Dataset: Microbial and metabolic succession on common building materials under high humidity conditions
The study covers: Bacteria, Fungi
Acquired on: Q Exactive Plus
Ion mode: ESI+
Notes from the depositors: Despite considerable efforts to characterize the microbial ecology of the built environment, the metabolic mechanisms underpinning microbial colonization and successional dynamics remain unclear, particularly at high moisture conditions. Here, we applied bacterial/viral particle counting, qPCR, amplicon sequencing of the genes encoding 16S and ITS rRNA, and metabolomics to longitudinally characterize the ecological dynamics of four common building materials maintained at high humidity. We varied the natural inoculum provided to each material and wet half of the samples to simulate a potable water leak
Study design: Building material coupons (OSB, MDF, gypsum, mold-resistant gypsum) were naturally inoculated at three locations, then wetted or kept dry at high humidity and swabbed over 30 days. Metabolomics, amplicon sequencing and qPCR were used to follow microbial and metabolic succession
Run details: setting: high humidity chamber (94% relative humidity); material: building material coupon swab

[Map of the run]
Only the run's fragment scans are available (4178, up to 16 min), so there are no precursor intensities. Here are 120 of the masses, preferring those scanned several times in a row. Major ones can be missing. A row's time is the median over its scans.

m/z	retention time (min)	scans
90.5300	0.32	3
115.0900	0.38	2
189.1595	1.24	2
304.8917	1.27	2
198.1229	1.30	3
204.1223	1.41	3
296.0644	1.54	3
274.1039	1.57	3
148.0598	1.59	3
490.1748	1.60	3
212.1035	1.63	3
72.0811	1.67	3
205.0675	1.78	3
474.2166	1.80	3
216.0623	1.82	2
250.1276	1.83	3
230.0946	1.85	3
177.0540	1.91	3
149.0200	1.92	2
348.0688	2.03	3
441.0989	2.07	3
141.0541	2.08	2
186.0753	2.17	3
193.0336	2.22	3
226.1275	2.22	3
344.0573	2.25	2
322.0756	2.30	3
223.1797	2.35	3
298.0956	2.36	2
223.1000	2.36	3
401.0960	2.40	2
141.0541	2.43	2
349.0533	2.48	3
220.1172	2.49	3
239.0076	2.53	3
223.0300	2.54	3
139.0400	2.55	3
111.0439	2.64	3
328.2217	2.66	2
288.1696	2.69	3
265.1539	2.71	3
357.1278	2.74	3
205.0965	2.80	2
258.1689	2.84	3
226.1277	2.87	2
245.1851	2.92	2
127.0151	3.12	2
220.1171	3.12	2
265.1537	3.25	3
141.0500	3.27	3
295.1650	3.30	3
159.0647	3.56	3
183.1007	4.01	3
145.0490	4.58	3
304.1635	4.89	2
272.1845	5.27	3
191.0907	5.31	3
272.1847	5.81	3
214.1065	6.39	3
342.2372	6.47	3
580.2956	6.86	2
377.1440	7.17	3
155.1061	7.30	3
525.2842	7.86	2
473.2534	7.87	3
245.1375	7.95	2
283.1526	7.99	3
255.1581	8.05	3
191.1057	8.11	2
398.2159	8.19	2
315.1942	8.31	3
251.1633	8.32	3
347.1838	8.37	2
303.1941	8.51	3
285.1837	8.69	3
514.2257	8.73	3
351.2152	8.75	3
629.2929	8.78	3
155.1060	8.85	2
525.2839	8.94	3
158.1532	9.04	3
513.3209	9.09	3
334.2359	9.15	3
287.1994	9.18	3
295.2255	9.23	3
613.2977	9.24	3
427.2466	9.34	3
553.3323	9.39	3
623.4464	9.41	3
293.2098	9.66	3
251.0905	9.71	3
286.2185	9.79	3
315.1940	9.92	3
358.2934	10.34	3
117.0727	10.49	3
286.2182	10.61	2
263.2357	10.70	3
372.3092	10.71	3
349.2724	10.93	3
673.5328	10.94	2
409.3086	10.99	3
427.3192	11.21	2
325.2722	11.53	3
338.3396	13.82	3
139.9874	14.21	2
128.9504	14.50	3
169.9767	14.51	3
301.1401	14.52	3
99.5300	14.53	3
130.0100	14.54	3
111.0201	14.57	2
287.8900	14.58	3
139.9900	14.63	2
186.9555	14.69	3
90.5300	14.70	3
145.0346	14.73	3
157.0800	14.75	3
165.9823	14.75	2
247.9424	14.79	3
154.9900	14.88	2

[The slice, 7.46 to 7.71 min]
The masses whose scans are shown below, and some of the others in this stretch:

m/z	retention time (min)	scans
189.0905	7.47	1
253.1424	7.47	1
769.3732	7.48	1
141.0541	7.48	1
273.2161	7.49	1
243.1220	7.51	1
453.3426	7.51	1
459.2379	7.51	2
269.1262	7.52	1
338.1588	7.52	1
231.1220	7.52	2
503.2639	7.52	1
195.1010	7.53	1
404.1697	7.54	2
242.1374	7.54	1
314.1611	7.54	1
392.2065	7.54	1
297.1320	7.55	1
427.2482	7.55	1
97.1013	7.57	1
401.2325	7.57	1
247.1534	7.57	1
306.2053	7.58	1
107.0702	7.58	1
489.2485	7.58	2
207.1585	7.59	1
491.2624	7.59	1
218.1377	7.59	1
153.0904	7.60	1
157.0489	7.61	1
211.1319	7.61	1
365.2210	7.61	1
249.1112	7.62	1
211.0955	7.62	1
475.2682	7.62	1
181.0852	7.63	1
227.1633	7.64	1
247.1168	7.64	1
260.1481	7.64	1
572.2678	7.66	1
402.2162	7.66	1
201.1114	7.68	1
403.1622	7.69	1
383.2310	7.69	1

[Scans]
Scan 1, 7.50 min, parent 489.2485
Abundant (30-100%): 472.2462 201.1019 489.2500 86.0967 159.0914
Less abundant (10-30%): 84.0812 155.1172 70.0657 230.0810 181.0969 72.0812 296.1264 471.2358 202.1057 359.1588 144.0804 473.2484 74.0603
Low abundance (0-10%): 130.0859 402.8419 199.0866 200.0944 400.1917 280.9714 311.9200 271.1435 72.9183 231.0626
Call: Low-mass fragments fit 159.0914 C10H11N2+, 144.0804 C10H10N+, 86.0967 C5H12N+, 84.0812 C5H10N+, 74.0603 C3H8NO+, 72.0812 C4H10N+, 70.0657 C4H8N+. Possible markers: 159.0914 (tryptophan immonium), 86.0967 (leucine or isoleucine immonium), 84.0812 (lysine or pipecolate immonium). Ranked ion formulas (unconfirmed): C28H33N4O4+, score 0.12. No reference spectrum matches.

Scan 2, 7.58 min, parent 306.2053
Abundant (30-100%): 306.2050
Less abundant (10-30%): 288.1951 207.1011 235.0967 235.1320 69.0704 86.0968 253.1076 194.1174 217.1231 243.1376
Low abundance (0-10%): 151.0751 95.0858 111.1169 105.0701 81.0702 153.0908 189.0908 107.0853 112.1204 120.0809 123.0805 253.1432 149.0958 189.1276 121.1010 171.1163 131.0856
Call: Ion formula C18H28NO3+; adduct and structure open.
Fragment ions: 69.0704 = C5H9+; 81.0702 = C6H9+; 86.0968 = C5H12N+; 95.0858 = C7H11+; 105.0701 = C8H9+; 107.0853 = C8H11+; 111.1169 = C8H15+; 120.0809 = C8H10N+; 121.1010 = C9H13+; 123.0805 = C8H11O+; 131.0856 = C10H11+; 149.0958 = C10H13O+; 151.0751 = C9H11O2+; 153.0908 = C9H13O2+; 171.1163 = C13H15+; 189.0908 = C12H13O2+; 189.1276 = C13H17O+; 194.1174 = C11H16NO2+; 207.1011 = C12H15O3+ (loss of C6H13N); 217.1231 = C14H17O2+ (loss of C4H11NO); 235.1320 = C14H19O3+ (loss of C4H9N); 243.1376 = C16H19O2+; 288.1951 = C18H26NO2+ (loss of H2O); 306.2050 = C18H28NO3+ (precursor)
Possible structures for C18H24O3 [M+NH4]+ (probability): 14% Estriol, CC12CCC3c4ccc(O)cc4CCC3C1CC(O)C2O; 86% none of these

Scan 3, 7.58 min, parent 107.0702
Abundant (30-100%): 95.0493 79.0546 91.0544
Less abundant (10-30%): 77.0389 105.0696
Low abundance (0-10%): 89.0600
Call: Ion formula C4H11O3+; adduct and structure open. A better scan would help confirm this.

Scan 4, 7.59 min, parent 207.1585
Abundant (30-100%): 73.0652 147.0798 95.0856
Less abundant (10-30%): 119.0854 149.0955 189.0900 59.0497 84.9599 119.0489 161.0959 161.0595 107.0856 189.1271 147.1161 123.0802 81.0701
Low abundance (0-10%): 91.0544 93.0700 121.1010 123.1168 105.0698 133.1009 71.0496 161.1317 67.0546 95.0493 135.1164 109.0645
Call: C10H23O4+; most likely C10H22O4 as [M+H]+. No structure assigned. Likely class: Organooxygen compounds.
Fragment ions: 59.0497 = C3H7O+; 67.0546 = C5H7+; 71.0496 = C4H7O+; 73.0652 = C4H9O+; 81.0701 = C6H9+; 91.0544 = C7H7+; 93.0700 = C7H9+; 95.0493 = C6H7O+; 95.0856 = C7H11+; 105.0698 = C8H9+; 107.0856 = C8H11+; 109.0645 = C7H9O+; 119.0854 = C9H11+; 121.1010 = C9H13+; 123.0802 = C8H11O+; 123.1168 = C9H15+; 135.1164 = C10H15+
Possible structures for C10H22O4 [M+H]+ (probability): 22% COCC(C)OCC(C)OCC(C)O; 3% 2-[2-(2-methoxypropoxy)propoxy]propan-1-ol, COC(C)COC(C)COC(C)CO; 75% none of these

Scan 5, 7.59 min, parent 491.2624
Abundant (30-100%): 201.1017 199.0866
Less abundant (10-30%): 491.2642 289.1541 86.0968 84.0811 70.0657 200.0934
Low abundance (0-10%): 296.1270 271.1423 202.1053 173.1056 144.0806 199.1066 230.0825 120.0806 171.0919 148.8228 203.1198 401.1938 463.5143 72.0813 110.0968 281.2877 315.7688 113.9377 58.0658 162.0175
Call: Low-mass fragments fit 144.0806 C10H10N+, 86.0968 C5H12N+, 84.0811 C5H10N+, 70.0657 C4H8N+. Possible markers: 86.0968 (leucine or isoleucine immonium). No formula scored well. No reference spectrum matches.

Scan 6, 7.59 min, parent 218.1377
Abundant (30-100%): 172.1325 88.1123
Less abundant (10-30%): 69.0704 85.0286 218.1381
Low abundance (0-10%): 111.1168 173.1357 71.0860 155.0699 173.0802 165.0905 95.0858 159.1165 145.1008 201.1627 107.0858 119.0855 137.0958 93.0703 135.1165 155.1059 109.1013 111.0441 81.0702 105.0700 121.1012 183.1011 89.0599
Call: Ion formula C10H20NO4+; adduct and structure open.
Fragment ions: 69.0704 = C5H9+; 71.0860 = C5H11+; 85.0286 = C4H5O2+; 95.0858 = C7H11+; 107.0858 = C8H11+; 111.1168 = C8H15+; 119.0855 = C9H11+; 137.0958 = C9H13O+; 155.0699 = C8H11O3+; 165.0905 = C10H13O2+ (loss of 2 H2O + NH3); 172.1325 = C9H18NO2+ (loss of CH2O2); 173.0802 = C8H13O4+ (loss of C2H7N); 218.1381 = C10H20NO4+ (precursor)

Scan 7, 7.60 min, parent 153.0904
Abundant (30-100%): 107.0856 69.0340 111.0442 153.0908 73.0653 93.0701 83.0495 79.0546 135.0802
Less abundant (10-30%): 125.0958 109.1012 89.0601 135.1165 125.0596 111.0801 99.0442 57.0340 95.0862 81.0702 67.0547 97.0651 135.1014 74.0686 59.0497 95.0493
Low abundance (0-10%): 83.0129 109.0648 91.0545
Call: Ion formula C9H13O2+; adduct and structure open.
Fragment ions: 57.0340 = C3H5O+ (loss of C6H8O); 59.0497 = C3H7O+ (loss of C6H6O); 67.0547 = C5H7+ (loss of C4H6O2); 69.0340 = C4H5O+ (loss of C5H8O); 73.0653 = C4H9O+ (loss of C5H4O); 79.0546 = C6H7+ (loss of C3H6O2); 81.0702 = C6H9+ (loss of C3H4O2); 83.0129 = C4H3O2+ (loss of C5H10); 83.0495 = C5H7O+ (loss of C4H6O); 91.0545 = C7H7+ (loss of C2H6O2); 93.0701 = C7H9+ (loss of C2H4O2); 95.0493 = C6H7O+ (loss of C3H6O); 95.0862 = C7H11+ (loss of C2H2O2); 97.0651 = C6H9O+ (loss of C3H4O); 99.0442 = C5H7O2+ (loss of C4H6); 107.0856 = C8H11+ (loss of CH2O2); 109.0648 = C7H9O+ (loss of C2H4O); 109.1012 = C8H13+ (loss of CO2); 111.0442 = C6H7O2+ (loss of C3H6); 111.0801 = C7H11O+ (loss of C2H2O); 125.0596 = C7H9O2+ (loss of C2H4); 125.0958 = C8H13O+ (loss of CO); 135.0802 = C9H11O+ (loss of H2O); 153.0908 = C9H13O2+ (precursor)

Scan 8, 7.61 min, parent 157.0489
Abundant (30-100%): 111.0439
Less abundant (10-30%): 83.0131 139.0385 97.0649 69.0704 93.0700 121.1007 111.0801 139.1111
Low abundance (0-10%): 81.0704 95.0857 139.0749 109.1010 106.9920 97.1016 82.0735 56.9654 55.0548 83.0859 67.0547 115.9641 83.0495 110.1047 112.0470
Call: C7H9O4+; most likely C7H8O4 as [M+H]+. No structure assigned.
Fragment ions: 69.0704 = C5H9+ (loss of C2O4); 83.0131 = C4H3O2+ (loss of C3H6O2); 111.0439 = C6H7O2+ (loss of CH2O2); 139.0385 = C7H7O3+ (loss of H2O)

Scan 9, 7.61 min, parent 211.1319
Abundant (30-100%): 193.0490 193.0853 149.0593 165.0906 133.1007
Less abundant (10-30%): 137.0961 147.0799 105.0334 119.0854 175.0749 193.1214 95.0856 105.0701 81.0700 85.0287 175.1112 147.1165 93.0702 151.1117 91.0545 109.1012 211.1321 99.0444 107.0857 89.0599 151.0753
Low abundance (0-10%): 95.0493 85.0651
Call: C12H19O3+; most likely C12H18O3 as [M+H]+. No structure assigned.
Fragment ions: 81.0700 = C6H9+; 85.0287 = C4H5O2+; 85.0651 = C5H9O+; 91.0545 = C7H7+; 93.0702 = C7H9+; 95.0493 = C6H7O+; 95.0856 = C7H11+; 99.0444 = C5H7O2+; 105.0334 = C7H5O+; 105.0701 = C8H9+; 107.0857 = C8H11+; 109.1012 = C8H13+; 119.0854 = C9H11+ (loss of C3H8O3); 133.1007 = C10H13+ (loss of C2H6O3); 137.0961 = C9H13O+ (loss of C3H6O2); 147.0799 = C10H11O+; 147.1165 = C11H15+ (loss of CH2O2 + H2O); 149.0593 = C9H9O2+; 151.0753 = C9H11O2+ (loss of C3H8O); 151.1117 = C10H15O+ (loss of C2H4O2); 165.0906 = C10H13O2+ (loss of C2H6O); 175.1112 = C12H15O+ (loss of 2 H2O); 193.1214 = C12H17O2+ (loss of H2O); 211.1321 = C12H19O3+ (precursor)
Possible structures for C12H18O3 [M+H]+ (probability): 17% Jasmonic acid, CCC=CCC1C(=O)CCC1CC(=O)O; 83% none of these

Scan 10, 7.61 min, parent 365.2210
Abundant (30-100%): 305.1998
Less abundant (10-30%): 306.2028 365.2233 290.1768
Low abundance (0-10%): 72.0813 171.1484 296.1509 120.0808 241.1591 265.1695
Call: Ion formula C23H29N2O2+; adduct and structure open.
Fragment ions: 72.0813 = C4H10N+; 120.0808 = C8H10N+; 171.1484 = C9H19N2O+; 290.1768 = C20H22N2+•; 305.1998 = C21H25N2+ (loss of C2H4O2); 365.2233 = C23H29N2O2+ (precursor)

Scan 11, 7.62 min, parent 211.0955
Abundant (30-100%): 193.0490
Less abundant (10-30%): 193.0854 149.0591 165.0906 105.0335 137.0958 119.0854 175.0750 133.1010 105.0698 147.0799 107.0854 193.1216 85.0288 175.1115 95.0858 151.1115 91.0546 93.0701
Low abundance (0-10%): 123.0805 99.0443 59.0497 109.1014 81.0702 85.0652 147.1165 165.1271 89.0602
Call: C11H15O4+; most likely C11H14O4 as [M+H]+. No structure assigned.
Fragment ions: 59.0497 = C3H7O+; 81.0702 = C6H9+; 85.0288 = C4H5O2+; 85.0652 = C5H9O+; 89.0602 = C4H9O2+; 91.0546 = C7H7+; 93.0701 = C7H9+; 95.0858 = C7H11+; 99.0443 = C5H7O2+; 105.0335 = C7H5O+; 105.0698 = C8H9+; 107.0854 = C8H11+; 109.1014 = C8H13+; 119.0854 = C9H11+ (loss of C2H4O4); 123.0805 = C8H11O+ (loss of C3H4O3); 133.1010 = C10H13+ (loss of CH2O4); 137.0958 = C9H13O+ (loss of C2H2O3); 147.0799 = C10H11O+ (loss of CH2O2 + H2O); 149.0591 = C9H9O2+ (loss of C2H6O2); 165.0906 = C10H13O2+ (loss of CH2O2); 175.0750 = C11H11O2+ (loss of 2 H2O); 193.0854 = C11H13O3+ (loss of H2O)

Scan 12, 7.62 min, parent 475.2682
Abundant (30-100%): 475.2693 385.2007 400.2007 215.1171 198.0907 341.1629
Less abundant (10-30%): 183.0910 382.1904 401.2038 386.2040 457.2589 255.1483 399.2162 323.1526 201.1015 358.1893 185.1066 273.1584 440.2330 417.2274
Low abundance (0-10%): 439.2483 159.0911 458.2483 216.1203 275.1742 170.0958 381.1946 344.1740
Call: C28H35N4O3+; most likely C28H34N4O3 as [M+H]+. No structure assigned.
Fragment ions: 159.0911 = C10H11N2+; 170.0958 = C12H12N+; 183.0910 = C12H11N2+; 185.1066 = C12H13N2+; 198.0907 = C13H12NO+; 201.1015 = C12H13N2O+; 215.1171 = C13H15N2O+; 255.1483 = C16H19N2O+; 273.1584 = C16H21N2O2+; 275.1742 = C16H23N2O2+; 323.1526 = C20H21NO3+•; 341.1629 = C23H21N2O+; 344.1740 = C22H22N3O+; 358.1893 = C23H24N3O+; 381.1946 = C26H25N2O+; 382.1904 = C25H24N3O+; 385.2007 = C24H25N4O+ (loss of C4H10O2); 399.2162 = C25H27N4O+ (loss of C3H8O2); 400.2007 = C25H26N3O2+ (loss of C3H9NO); 417.2274 = C25H29N4O2+ (loss of C3H6O); 439.2483 = C28H31N4O+ (loss of 2 H2O); 440.2330 = C28H30N3O2+ (loss of H2O + NH3); 457.2589 = C28H33N4O2+ (loss of H2O); 475.2693 = C28H35N4O3+ (precursor)

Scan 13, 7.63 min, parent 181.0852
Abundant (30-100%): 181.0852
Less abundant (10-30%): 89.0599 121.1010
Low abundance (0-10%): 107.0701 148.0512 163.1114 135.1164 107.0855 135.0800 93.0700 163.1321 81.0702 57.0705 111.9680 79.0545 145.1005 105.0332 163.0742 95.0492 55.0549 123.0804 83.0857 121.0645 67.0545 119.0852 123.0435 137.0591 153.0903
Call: Ion formula C10H13O3+; adduct and structure open.
Fragment ions: 55.0549 = C4H7+; 57.0705 = C4H9+; 67.0545 = C5H7+; 79.0545 = C6H7+; 81.0702 = C6H9+; 83.0857 = C6H11+ (loss of C4H2O3); 89.0599 = C4H9O2+ (loss of C6H4O); 93.0700 = C7H9+ (loss of C3H4O3); 95.0492 = C6H7O+ (loss of C4H6O2); 105.0332 = C7H5O+ (loss of C3H8O2); 107.0855 = C8H11+ (loss of C2H2O3); 119.0852 = C9H11+ (loss of CH2O3); 121.0645 = C8H9O+ (loss of C2H4O2); 123.0435 = C7H7O2+ (loss of C3H6O); 123.0804 = C8H11O+ (loss of C2H2O2); 135.0800 = C9H11O+ (loss of CH2O2); 137.0591 = C8H9O2+ (loss of C2H4O); 148.0512 = C9H8O2+•; 153.0903 = C9H13O2+ (loss of CO); 163.0742 = C10H11O2+ (loss of H2O); 181.0852 = C10H13O3+ (precursor)

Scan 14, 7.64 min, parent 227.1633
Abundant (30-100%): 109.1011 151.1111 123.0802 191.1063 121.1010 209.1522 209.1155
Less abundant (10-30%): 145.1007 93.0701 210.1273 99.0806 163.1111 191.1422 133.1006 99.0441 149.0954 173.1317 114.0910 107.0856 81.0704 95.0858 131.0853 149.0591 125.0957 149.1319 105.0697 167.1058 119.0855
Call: C13H23O3+; most likely C13H22O3 as [M+H]+. No structure assigned.
Fragment ions: 81.0704 = C6H9+; 93.0701 = C7H9+; 95.0858 = C7H11+; 99.0441 = C5H7O2+; 99.0806 = C6H11O+; 105.0697 = C8H9+; 107.0856 = C8H11+; 109.1011 = C8H13+; 119.0855 = C9H11+; 121.1010 = C9H13+; 123.0802 = C8H11O+; 125.0957 = C8H13O+; 131.0853 = C10H11+; 133.1006 = C10H13+; 145.1007 = C11H13+; 149.0954 = C10H13O+; 149.1319 = C11H17+ (loss of C2H6O3); 151.1111 = C10H15O+ (loss of C3H8O2); 163.1111 = C11H15O+; 167.1058 = C10H15O2+ (loss of C3H8O); 173.1317 = C13H17+ (loss of 3 H2O); 191.1422 = C13H19O+ (loss of 2 H2O)
Possible structures for C13H22O3 [M+H]+ (probability): 18% 6,6-dimethyl-2,5,10-undecanetrione, CC(=O)CCCC(C)(C)C(=O)CCC(C)=O; 82% none of these

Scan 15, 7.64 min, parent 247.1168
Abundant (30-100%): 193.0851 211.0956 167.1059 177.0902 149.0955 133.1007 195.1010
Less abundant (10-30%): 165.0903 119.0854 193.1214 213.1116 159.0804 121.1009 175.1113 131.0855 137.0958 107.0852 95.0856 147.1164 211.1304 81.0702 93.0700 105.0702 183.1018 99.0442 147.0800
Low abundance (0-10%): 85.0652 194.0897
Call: C11H19O6+; most likely C11H18O6 as [M+H]+. No structure assigned.
Fragment ions: 81.0702 = C6H9+; 85.0652 = C5H9O+; 93.0700 = C7H9+; 95.0856 = C7H11+; 99.0442 = C5H7O2+; 105.0702 = C8H9+; 107.0852 = C8H11+; 119.0854 = C9H11+; 121.1009 = C9H13+; 131.0855 = C10H11+; 133.1007 = C10H13+; 137.0958 = C9H13O+; 147.0800 = C10H11O+; 149.0955 = C10H13O+; 165.0903 = C10H13O2+; 167.1059 = C10H15O2+ (loss of CH4O4); 183.1018 = C10H15O3+ (loss of CH2O2 + H2O); 193.0851 = C11H13O3+ (loss of 3 H2O); 211.0956 = C11H15O4+ (loss of 2 H2O)

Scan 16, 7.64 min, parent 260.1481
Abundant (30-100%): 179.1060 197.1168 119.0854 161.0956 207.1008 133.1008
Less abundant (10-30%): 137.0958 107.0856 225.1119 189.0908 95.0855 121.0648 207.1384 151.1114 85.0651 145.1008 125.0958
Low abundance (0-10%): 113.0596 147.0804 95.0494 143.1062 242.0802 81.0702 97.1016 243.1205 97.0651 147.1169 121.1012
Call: Ion formula C12H22NO5+; adduct and structure open. A better scan would help confirm this.
Fragment ions: 81.0702 = C6H9+; 85.0651 = C5H9O+; 95.0494 = C6H7O+; 95.0855 = C7H11+; 97.0651 = C6H9O+; 97.1016 = C7H13+; 107.0856 = C8H11+; 113.0596 = C6H9O2+; 119.0854 = C9H11+; 121.0648 = C8H9O+; 121.1012 = C9H13+; 125.0958 = C8H13O+; 133.1008 = C10H13+; 137.0958 = C9H13O+; 143.1062 = C8H15O2+; 145.1008 = C11H13+; 147.0804 = C10H11O+; 147.1169 = C11H15+; 151.1114 = C10H15O+; 161.0956 = C11H13O+; 179.1060 = C11H15O2+; 189.0908 = C12H13O2+; 197.1168 = C11H17O3+ (loss of CH5NO2); 207.1008 = C12H15O3+ (loss of 2 H2O + NH3); 225.1119 = C12H17O4+ (loss of H2O + NH3)

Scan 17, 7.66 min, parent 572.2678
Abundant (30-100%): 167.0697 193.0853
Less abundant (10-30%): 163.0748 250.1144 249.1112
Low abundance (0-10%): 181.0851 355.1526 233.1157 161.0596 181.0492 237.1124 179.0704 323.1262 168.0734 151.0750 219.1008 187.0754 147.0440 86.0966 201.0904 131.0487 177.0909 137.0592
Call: [M+NH4]+ of C27H38O12; a weak lead is Ssioriside, COc1cc(CC(CO)C(COC2OCC(O)C(O)C2O)Cc2cc(OC)c(O)c(OC)c2)cc(OC)c1O or something close to it. Likely class: Lignan glycosides.
Fragment ions: 151.0750 = C9H11O2+; 161.0596 = C10H9O2+; 163.0748 = C10H11O2+; 167.0697 = C9H11O3+; 179.0704 = C10H11O3+; 181.0492 = C9H9O4+; 181.0851 = C10H13O3+; 193.0853 = C11H13O3+; 219.1008 = C13H15O3+; 237.1124 = C13H17O4+; 249.1112 = C14H17O4+

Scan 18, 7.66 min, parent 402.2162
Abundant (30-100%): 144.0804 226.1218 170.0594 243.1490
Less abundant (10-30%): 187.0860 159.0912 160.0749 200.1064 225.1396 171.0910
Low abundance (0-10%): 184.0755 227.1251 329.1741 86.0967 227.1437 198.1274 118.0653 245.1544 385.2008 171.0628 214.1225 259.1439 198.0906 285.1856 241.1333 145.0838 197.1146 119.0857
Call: Ranked ion formulas (unconfirmed): C25H28N3O2+, score 0.55. If right, neutral C25H27N3O2, [M+H]+. Under C25H28N3O2+: peaks explained: 243.1490 C15H19N2O+, 227.1437 C16H19O+, 226.1218 C15H16NO+, 200.1064 C13H14NO+, 198.1274 C14H16N+, 187.0860 C11H11N2O+, 184.0755 C12H10NO+, 171.0910 C11H11N2+, 170.0594 C11H8NO+, 160.0749 C10H10NO+, 159.0912 C10H11N2+, 144.0804 C10H10N+, 118.0653 C8H8N+, 86.0967 C5H12N+. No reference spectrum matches.

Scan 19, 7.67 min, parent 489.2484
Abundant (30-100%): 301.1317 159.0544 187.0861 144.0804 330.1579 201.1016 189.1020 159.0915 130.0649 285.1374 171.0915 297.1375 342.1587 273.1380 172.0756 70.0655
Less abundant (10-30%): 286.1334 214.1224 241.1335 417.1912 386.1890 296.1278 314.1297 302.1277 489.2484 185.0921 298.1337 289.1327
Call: Low-mass fragments fit 171.0915 C11H11N2+, 159.0915 C10H11N2+, 144.0804 C10H10N+, 130.0649 C9H8N+, 70.0655 C4H8N+. Possible markers: 159.0915 (tryptophan immonium), 130.0649 (indole methylene), 70.0655 (proline immonium). No formula scored well. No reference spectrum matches.

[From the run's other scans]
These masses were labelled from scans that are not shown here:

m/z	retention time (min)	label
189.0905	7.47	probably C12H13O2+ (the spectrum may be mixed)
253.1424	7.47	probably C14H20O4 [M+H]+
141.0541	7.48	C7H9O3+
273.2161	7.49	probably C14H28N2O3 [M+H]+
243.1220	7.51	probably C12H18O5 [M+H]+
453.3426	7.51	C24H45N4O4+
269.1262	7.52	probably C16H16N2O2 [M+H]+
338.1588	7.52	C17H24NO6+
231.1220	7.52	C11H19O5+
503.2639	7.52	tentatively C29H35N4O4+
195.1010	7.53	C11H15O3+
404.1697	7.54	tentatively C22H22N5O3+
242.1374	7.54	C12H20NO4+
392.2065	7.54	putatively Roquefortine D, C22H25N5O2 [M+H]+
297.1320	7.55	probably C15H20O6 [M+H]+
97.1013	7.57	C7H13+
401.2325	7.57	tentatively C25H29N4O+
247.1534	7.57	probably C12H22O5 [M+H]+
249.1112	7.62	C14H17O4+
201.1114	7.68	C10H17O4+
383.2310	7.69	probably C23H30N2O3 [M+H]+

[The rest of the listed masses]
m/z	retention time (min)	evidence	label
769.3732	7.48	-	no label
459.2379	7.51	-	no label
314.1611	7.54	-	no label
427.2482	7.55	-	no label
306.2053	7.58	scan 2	C18H28NO3+
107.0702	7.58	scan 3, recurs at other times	probably C4H11O3+ (perhaps background, or a peak's tail)
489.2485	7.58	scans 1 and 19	no label
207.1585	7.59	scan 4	probably C10H22O4 [M+H]+
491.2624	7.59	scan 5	no label
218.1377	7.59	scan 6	C10H20NO4+
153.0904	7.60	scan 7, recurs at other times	C9H13O2+ (perhaps background, or a peak's tail)
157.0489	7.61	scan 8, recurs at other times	probably C7H8O4 [M+H]+ (perhaps background, or a peak's tail)
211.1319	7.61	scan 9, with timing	probably [M+H-2H2O]+ of the molecule that gives 247.1534 (C12H22O5)
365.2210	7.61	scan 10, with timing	probably [M+H-H2O]+ of the molecule that gives 383.2310 (C23H30N2O3)
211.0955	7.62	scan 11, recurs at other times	probably C11H14O4 [M+H]+ (perhaps background, or a peak's tail)
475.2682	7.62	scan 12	probably C28H34N4O3 [M+H]+
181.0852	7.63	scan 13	C10H13O3+
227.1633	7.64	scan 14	probably C13H22O3 [M+H]+
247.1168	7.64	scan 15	probably C11H18O6 [M+H]+
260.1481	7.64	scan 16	probably C12H22NO5+
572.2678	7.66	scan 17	tentatively Ssioriside or an isomer, C27H38O12 [M+NH4]+
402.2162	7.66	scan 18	no label
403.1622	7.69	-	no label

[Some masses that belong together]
- At 7.57 min, 2 masses probably come from one molecule, C12H22O5: 247.1534 [M+H]+ and 211.1319 [M+H-2H2O]+.
- At 7.69 min, 2 masses probably come from one molecule, C23H30N2O3: 383.2310 [M+H]+ and 365.2210 [M+H-H2O]+.